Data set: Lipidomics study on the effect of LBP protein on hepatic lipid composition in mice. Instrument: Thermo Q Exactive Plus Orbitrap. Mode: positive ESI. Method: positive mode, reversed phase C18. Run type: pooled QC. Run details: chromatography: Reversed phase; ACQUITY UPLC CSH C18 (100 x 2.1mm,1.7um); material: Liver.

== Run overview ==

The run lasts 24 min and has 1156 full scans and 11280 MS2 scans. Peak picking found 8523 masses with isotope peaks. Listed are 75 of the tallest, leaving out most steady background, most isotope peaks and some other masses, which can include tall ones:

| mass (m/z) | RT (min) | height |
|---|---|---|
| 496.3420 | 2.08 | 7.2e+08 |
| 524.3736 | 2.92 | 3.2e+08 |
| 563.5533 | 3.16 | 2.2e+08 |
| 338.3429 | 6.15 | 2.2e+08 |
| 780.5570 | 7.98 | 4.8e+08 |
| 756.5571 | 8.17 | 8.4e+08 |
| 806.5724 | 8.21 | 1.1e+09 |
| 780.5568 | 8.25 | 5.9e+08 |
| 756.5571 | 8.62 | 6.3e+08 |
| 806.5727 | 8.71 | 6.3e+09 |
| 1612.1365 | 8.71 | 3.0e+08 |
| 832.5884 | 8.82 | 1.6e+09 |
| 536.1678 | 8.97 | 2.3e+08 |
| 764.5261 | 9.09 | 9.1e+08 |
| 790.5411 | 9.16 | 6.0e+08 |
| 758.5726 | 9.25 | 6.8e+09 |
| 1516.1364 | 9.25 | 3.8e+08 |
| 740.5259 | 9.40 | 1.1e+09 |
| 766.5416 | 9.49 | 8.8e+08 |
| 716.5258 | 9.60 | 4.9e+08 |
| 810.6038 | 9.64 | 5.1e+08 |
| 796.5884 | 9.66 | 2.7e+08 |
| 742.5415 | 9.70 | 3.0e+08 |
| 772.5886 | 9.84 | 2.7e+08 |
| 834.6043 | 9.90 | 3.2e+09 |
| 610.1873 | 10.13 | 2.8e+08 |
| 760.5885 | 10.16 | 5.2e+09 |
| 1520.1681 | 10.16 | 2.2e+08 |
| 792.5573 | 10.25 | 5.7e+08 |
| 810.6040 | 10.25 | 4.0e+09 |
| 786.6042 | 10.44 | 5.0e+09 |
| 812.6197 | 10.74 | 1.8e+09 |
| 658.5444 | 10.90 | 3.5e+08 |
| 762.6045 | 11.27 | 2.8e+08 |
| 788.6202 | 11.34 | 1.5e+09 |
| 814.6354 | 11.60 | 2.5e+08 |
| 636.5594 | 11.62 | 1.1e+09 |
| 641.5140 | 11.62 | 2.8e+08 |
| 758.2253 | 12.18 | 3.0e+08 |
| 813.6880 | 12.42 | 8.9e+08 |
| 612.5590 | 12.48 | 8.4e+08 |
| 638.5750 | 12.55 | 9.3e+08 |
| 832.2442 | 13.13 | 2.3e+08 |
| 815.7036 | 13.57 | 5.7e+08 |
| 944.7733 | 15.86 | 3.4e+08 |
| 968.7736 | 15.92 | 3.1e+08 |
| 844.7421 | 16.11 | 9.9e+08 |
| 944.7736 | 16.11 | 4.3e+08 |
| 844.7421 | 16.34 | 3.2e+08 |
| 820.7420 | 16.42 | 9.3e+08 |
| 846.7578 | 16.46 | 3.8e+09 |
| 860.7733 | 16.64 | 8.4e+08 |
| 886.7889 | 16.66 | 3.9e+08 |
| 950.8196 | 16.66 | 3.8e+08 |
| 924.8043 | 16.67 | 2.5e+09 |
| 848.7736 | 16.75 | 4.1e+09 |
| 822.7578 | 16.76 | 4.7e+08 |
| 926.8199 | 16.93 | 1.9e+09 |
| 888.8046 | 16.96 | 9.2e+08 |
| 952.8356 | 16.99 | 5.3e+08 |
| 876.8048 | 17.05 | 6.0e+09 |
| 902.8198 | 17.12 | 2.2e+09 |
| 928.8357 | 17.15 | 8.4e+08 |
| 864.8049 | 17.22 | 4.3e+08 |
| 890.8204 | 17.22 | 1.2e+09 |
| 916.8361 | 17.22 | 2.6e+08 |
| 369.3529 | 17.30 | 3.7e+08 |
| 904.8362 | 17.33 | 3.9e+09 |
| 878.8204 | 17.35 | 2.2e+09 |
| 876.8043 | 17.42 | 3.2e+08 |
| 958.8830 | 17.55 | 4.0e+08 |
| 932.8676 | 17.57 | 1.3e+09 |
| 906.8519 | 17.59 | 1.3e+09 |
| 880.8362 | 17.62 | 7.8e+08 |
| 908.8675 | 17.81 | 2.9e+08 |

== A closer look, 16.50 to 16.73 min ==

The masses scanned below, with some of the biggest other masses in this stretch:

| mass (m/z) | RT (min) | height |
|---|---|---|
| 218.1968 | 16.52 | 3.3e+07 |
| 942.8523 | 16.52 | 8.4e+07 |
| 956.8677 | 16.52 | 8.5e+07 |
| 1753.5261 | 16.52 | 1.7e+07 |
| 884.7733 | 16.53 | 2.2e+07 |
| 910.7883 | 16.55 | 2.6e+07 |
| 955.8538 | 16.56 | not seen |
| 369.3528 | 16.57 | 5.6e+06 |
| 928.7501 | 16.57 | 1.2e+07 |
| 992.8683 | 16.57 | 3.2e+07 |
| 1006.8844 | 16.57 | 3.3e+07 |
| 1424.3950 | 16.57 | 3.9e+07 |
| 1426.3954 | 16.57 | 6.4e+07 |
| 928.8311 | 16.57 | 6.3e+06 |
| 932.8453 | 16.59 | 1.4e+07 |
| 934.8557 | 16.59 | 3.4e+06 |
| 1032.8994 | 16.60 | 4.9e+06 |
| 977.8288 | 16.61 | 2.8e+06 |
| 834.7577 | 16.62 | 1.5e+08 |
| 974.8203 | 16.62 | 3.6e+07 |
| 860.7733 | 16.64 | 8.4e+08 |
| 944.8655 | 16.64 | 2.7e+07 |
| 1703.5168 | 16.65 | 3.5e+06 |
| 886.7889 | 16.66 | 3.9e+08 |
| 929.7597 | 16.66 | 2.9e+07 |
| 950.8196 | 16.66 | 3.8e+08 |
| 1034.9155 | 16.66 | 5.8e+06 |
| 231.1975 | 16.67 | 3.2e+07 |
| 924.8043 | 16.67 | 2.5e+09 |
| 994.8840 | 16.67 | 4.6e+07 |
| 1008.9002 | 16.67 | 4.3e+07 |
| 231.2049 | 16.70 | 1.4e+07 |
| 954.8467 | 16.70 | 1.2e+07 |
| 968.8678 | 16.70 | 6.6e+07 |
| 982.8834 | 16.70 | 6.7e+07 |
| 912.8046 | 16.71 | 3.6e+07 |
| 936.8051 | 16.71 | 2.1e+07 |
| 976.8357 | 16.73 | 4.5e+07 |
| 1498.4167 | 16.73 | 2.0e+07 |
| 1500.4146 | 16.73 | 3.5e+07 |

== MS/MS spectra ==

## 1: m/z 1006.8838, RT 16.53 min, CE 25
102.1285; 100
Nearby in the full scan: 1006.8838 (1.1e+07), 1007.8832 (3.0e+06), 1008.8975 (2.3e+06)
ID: Ion formula probably C65H116NO6+. A better scan would help confirm this.

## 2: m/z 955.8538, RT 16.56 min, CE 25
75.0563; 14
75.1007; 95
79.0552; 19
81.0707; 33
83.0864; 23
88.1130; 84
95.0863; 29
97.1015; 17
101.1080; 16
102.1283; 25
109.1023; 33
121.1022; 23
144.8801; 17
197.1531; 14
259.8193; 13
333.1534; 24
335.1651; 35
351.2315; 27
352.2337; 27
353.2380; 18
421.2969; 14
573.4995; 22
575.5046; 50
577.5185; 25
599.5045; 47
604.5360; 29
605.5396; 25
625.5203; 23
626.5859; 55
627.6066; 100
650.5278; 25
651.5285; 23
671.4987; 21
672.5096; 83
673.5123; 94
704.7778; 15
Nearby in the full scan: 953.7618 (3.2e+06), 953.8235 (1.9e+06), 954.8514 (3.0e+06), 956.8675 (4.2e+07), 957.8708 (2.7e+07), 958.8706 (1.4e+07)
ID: Ion formula probably C61H112NO6+. The selected precursor is its M+1 isotope peak.

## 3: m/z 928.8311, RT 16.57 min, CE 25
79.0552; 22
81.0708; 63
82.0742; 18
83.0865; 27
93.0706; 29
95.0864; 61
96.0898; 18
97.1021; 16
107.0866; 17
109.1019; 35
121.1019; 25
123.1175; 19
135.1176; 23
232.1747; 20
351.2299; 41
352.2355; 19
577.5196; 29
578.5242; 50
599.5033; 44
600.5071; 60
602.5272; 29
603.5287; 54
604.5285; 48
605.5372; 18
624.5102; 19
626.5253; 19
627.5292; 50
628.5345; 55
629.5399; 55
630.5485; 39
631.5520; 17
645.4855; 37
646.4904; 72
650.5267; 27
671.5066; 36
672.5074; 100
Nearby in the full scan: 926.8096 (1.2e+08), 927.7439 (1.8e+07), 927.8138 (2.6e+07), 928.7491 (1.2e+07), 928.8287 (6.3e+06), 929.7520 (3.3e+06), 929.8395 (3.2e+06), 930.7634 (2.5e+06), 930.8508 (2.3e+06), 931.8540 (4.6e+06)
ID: Ion formula probably C59H108NO6+. The selected precursor is its M+2 isotope peak. The spectrum may be mixed.

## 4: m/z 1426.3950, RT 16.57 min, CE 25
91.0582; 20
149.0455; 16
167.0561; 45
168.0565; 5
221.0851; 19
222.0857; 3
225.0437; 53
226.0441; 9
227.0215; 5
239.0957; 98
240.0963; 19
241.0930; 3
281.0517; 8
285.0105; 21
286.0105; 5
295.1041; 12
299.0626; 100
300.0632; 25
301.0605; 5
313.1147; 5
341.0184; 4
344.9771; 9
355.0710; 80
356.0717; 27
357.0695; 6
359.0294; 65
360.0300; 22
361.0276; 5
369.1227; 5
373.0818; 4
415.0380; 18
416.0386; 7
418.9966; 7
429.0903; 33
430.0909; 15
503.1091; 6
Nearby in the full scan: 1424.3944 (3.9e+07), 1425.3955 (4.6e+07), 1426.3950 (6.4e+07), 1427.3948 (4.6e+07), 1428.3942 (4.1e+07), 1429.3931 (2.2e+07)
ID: Likely siloxane background ion.

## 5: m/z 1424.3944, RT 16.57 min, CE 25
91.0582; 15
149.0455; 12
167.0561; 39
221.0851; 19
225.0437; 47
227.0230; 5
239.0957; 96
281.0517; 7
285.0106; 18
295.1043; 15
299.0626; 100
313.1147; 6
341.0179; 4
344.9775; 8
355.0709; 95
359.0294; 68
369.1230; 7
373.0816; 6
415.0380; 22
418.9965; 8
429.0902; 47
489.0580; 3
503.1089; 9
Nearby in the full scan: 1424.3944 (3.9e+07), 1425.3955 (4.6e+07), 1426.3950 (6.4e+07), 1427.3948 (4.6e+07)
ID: Likely siloxane background ion.

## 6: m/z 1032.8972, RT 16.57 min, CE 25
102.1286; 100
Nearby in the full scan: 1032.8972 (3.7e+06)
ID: Ion formula probably C67H118NO6+. A better scan would help confirm this.

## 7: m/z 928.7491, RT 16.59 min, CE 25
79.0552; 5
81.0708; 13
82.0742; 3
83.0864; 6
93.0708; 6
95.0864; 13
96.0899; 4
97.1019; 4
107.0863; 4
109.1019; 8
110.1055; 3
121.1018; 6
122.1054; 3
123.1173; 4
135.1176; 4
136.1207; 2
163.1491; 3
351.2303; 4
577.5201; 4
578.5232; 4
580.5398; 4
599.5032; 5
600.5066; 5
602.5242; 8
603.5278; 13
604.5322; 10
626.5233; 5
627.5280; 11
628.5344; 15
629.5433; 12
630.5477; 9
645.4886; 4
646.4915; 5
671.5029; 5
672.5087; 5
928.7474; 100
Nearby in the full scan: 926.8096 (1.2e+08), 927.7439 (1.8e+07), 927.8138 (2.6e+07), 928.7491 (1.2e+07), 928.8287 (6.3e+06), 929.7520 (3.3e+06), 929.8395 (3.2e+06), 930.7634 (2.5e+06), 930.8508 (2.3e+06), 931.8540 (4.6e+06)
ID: Ion formula C59H100NaO6+; adduct and structure open. The selected precursor is its M+1 isotope peak.

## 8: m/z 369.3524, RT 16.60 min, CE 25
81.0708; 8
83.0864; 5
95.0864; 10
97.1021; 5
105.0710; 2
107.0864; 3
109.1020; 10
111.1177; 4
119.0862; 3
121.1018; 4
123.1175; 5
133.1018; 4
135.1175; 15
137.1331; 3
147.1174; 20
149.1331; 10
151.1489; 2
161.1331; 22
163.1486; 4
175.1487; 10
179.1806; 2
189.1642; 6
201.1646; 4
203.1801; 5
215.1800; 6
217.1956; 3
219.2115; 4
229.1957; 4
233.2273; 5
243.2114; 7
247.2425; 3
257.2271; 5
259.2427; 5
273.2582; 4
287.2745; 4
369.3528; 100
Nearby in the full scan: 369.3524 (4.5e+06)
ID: Tentatively Cholesterol, CC(C)CCCC(C)C1CCC2C3CC=C4CC(O)CCC4(C)C3CCC12C or a related isomer (C27H46O, [M+H-H2O]+). Likely class: Steroids and steroid derivatives.
Peak formulas, by exact mass:
81.0708 C6H9+
83.0864 C6H11+
95.0864 C7H11+
97.1021 C7H13+
105.0710 C8H9+
107.0864 C8H11+
109.1020 C8H13+
111.1177 C8H15+
119.0862 C9H11+
123.1175 C9H15+
133.1018 C10H13+
135.1175 C10H15+
137.1331 C10H17+
147.1174 C11H15+
149.1331 C11H17+
151.1489 C11H19+
161.1331 C12H17+
163.1486 C12H19+
175.1487 C13H19+
179.1806 C13H23+
201.1646 C15H21+
233.2273 C17H29+
287.2745 C21H35+
369.3528 C27H45+ precursor
Candidates for C27H46O [M+H-H2O]+, with the chance of each:
0.43 Cholesterol, CC(C)CCCC(C)C1CCC2C3CC=C4CC(O)CCC4(C)C3CCC12C
0.57 other

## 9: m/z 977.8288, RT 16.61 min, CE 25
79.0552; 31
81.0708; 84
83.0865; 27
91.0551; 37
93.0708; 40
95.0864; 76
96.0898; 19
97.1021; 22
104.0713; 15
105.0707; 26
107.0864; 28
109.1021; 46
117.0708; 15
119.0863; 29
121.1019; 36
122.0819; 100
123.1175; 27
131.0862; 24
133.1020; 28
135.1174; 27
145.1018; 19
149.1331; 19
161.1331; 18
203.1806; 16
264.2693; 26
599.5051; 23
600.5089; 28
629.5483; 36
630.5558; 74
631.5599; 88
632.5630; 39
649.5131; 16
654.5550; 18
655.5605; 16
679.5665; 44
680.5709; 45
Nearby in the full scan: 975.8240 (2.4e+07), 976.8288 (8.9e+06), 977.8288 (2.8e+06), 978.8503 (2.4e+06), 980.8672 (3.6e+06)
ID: Ion formula probably C62H109N2O6+. This ion alone may not settle the call.
Peak formulas, by exact mass:
79.0552 C6H7+
81.0708 C6H9+
83.0865 C6H11+
91.0551 C7H7+
93.0708 C7H9+
95.0864 C7H11+
97.1021 C7H13+
104.0713 C4H10NO2+
105.0707 C8H9+
107.0864 C8H11+
109.1021 C8H13+
117.0708 C9H9+
119.0863 C9H11+
122.0819 C4H12NO3+
123.1175 C9H15+
131.0862 C10H11+
133.1020 C10H13+
135.1174 C10H15+
145.1018 C11H13+
149.1331 C11H17+
161.1331 C12H17+
203.1806 C15H23+
599.5051 C34H67N2O6+
630.5558 C43H70N2O+•
631.5599 C43H71N2O+
649.5131 C42H67NO4+•
655.5605 C42H73NO4+•
679.5665 C40H75N2O6+

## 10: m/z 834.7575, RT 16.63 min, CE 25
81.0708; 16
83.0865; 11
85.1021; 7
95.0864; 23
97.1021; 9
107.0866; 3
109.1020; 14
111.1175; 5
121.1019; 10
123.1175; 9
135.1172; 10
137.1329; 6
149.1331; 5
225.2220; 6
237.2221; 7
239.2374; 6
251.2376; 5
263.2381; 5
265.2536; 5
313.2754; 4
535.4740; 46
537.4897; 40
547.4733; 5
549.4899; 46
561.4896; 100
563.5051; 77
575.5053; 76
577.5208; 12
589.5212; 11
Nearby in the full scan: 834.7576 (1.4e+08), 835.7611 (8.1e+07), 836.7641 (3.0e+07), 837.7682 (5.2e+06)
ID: [M+NH4]+ of TG 49:2, C52H96O6 (rule-based lipid annotation).
Peak formulas, by exact mass:
81.0708 C6H9+
83.0865 C6H11+
85.1021 C6H13+
95.0864 C7H11+
97.1021 C7H13+
109.1020 C8H13+
111.1175 C8H15+
123.1175 C9H15+
135.1172 C10H15+
137.1329 C10H17+
149.1331 C11H17+
263.2381 C18H31O+

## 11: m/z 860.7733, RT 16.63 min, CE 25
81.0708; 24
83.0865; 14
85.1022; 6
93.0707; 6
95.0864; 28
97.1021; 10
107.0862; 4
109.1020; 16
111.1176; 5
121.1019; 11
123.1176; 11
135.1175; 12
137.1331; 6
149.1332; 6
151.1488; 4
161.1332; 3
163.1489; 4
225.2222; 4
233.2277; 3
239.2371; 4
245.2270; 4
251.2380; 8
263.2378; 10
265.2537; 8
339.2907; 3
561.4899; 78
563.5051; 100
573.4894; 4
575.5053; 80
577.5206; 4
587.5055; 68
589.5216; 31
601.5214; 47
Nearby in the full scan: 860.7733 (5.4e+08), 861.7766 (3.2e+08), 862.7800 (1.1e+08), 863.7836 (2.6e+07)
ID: Level 3: TG 51:3 | C54H98O6 | [M+NH4]+.
Peak formulas, by exact mass:
81.0708 C6H9+
83.0865 C6H11+
85.1022 C6H13+
93.0707 C7H9+
95.0864 C7H11+
97.1021 C7H13+
107.0862 C8H11+
109.1020 C8H13+
111.1176 C8H15+
123.1176 C9H15+
135.1175 C10H15+
137.1331 C10H17+
149.1332 C11H17+
163.1489 C12H19+
225.2222 C15H29O+
251.2380 C17H31O+
589.5216 C38H69O4+

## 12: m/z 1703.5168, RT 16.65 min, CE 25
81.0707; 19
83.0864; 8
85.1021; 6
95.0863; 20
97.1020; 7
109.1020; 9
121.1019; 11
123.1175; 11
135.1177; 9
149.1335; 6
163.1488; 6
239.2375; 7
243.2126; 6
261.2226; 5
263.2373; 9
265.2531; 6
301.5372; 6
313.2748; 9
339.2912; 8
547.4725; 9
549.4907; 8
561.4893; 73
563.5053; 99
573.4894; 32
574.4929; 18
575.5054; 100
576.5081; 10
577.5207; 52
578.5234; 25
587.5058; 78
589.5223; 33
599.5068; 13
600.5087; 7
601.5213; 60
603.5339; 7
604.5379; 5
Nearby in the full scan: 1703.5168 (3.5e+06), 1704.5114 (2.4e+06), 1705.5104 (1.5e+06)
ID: Ion formula C108H200NO12+; adduct and structure open. This ion alone may not settle the call. Much of the strong signal is not assigned to this ion.

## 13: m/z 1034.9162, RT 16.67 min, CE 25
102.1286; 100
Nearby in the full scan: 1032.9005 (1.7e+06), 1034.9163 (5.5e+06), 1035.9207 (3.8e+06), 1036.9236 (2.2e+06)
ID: Ion formula probably C67H120NO6+. A better scan would help confirm this.

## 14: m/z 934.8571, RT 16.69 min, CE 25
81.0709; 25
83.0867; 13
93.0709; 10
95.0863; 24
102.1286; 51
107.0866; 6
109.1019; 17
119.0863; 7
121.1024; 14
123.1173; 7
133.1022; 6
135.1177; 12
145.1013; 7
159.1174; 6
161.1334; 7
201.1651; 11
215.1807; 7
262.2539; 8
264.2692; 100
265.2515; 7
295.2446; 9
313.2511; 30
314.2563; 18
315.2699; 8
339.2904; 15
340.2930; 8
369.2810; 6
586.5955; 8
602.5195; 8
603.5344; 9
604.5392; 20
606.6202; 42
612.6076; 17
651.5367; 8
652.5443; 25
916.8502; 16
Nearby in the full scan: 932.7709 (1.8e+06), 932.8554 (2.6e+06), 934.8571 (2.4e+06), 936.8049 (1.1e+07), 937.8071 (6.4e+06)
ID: Losses from the precursor: H2O to 916.8502. Small ions: 161.1334 C12H17+, 135.1177 C10H15+, 133.1022 C10H13+, 123.1173 C9H15+, 119.0863 C9H11+, 109.1019 C8H13+, 107.0866 C8H11+, 102.1286 C6H16N+, 95.0863 C7H11+, 93.0709 C7H9+, 83.0867 C6H11+, 81.0709 C6H9+. No formula scored well. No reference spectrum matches.

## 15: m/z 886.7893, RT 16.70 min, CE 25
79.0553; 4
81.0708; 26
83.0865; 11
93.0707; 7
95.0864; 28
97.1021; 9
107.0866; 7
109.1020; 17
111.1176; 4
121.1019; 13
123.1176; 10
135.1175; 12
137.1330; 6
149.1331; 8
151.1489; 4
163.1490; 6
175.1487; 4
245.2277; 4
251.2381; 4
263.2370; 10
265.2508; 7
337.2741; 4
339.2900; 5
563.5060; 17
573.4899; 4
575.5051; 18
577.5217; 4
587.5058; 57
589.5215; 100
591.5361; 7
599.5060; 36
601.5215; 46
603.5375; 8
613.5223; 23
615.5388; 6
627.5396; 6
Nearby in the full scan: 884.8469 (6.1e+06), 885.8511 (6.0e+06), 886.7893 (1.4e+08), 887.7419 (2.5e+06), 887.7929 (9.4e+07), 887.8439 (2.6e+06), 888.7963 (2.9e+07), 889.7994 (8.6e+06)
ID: Level 3: TG 53:4 | C56H100O6 | [M+NH4]+.
Peak formulas, by exact mass:
79.0553 C6H7+
81.0708 C6H9+
83.0865 C6H11+
93.0707 C7H9+
95.0864 C7H11+
97.1021 C7H13+
107.0866 C8H11+
109.1020 C8H13+
111.1176 C8H15+
123.1176 C9H15+
135.1175 C10H15+
137.1330 C10H17+
149.1331 C11H17+
151.1489 C11H19+
163.1490 C12H19+
251.2381 C17H31O+
563.5060 C36H67O4+
577.5217 C37H69O4+
587.5058 C38H67O4+
589.5215 C38H69O4+
599.5060 C39H67O4+
601.5215 C39H69O4+
603.5375 C39H71O4+
613.5223 C40H69O4+
615.5388 C40H71O4+
627.5396 C41H71O4+

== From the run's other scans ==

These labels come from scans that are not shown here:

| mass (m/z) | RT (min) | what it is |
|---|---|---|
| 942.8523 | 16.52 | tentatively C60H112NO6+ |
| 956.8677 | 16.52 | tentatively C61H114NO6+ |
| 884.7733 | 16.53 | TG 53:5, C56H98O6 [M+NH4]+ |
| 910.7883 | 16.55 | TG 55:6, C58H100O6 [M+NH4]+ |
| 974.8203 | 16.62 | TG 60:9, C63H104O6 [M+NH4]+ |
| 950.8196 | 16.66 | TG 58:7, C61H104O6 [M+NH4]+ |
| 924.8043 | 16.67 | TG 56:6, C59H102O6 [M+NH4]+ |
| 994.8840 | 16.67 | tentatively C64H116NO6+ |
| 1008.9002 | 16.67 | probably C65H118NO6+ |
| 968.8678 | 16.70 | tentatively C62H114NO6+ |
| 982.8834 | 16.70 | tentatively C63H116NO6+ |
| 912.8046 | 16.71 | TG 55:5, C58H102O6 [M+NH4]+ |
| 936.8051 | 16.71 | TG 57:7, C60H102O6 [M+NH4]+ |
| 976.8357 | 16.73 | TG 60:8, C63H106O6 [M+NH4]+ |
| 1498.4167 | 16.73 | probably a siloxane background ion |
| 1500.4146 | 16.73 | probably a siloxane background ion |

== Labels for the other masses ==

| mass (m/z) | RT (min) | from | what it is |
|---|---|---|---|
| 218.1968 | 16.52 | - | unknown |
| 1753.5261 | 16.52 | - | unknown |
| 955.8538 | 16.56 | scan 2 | perhaps an isotope peak of C61H112NO6+ (not in the survey scan, so doubtful) |
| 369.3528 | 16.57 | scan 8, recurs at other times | tentatively Cholesterol or an isomer, C27H46O [M+H-H2O]+ (perhaps background, or a peak's tail) |
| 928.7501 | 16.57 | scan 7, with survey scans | probably an isotope peak of 927.7454 |
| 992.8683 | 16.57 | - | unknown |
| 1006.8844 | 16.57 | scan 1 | tentatively C65H116NO6+ |
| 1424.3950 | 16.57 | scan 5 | probably a siloxane background ion |
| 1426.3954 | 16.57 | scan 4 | probably a siloxane background ion |
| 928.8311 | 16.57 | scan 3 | perhaps an isotope peak of C59H108NO6+ |
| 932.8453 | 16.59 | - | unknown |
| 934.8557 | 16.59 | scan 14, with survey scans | probably an isotope peak of 932.8453 |
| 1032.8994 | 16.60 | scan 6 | tentatively C67H118NO6+ |
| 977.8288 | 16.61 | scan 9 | tentatively C62H109N2O6+ |
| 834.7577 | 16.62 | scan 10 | TG 49:2, C52H96O6 [M+NH4]+ |
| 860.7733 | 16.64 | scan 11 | TG 51:3, C54H98O6 [M+NH4]+ |
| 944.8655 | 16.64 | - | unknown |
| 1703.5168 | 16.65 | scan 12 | probably C108H200NO12+ (the spectrum may be mixed) |
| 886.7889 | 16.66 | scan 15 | TG 53:4, C56H100O6 [M+NH4]+ |
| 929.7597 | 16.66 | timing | probably [M+Na]+ of the molecule that gives 924.8043 (TG 56:6) |
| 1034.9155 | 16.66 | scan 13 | tentatively C67H120NO6+ |
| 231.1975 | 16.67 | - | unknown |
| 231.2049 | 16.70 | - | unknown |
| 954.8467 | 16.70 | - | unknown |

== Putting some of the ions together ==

- At 16.67 min, 2 masses probably come from one molecule, TG 56:6 (C59H102O6): 924.8043 [M+NH4]+ and 929.7597 [M+Na]+.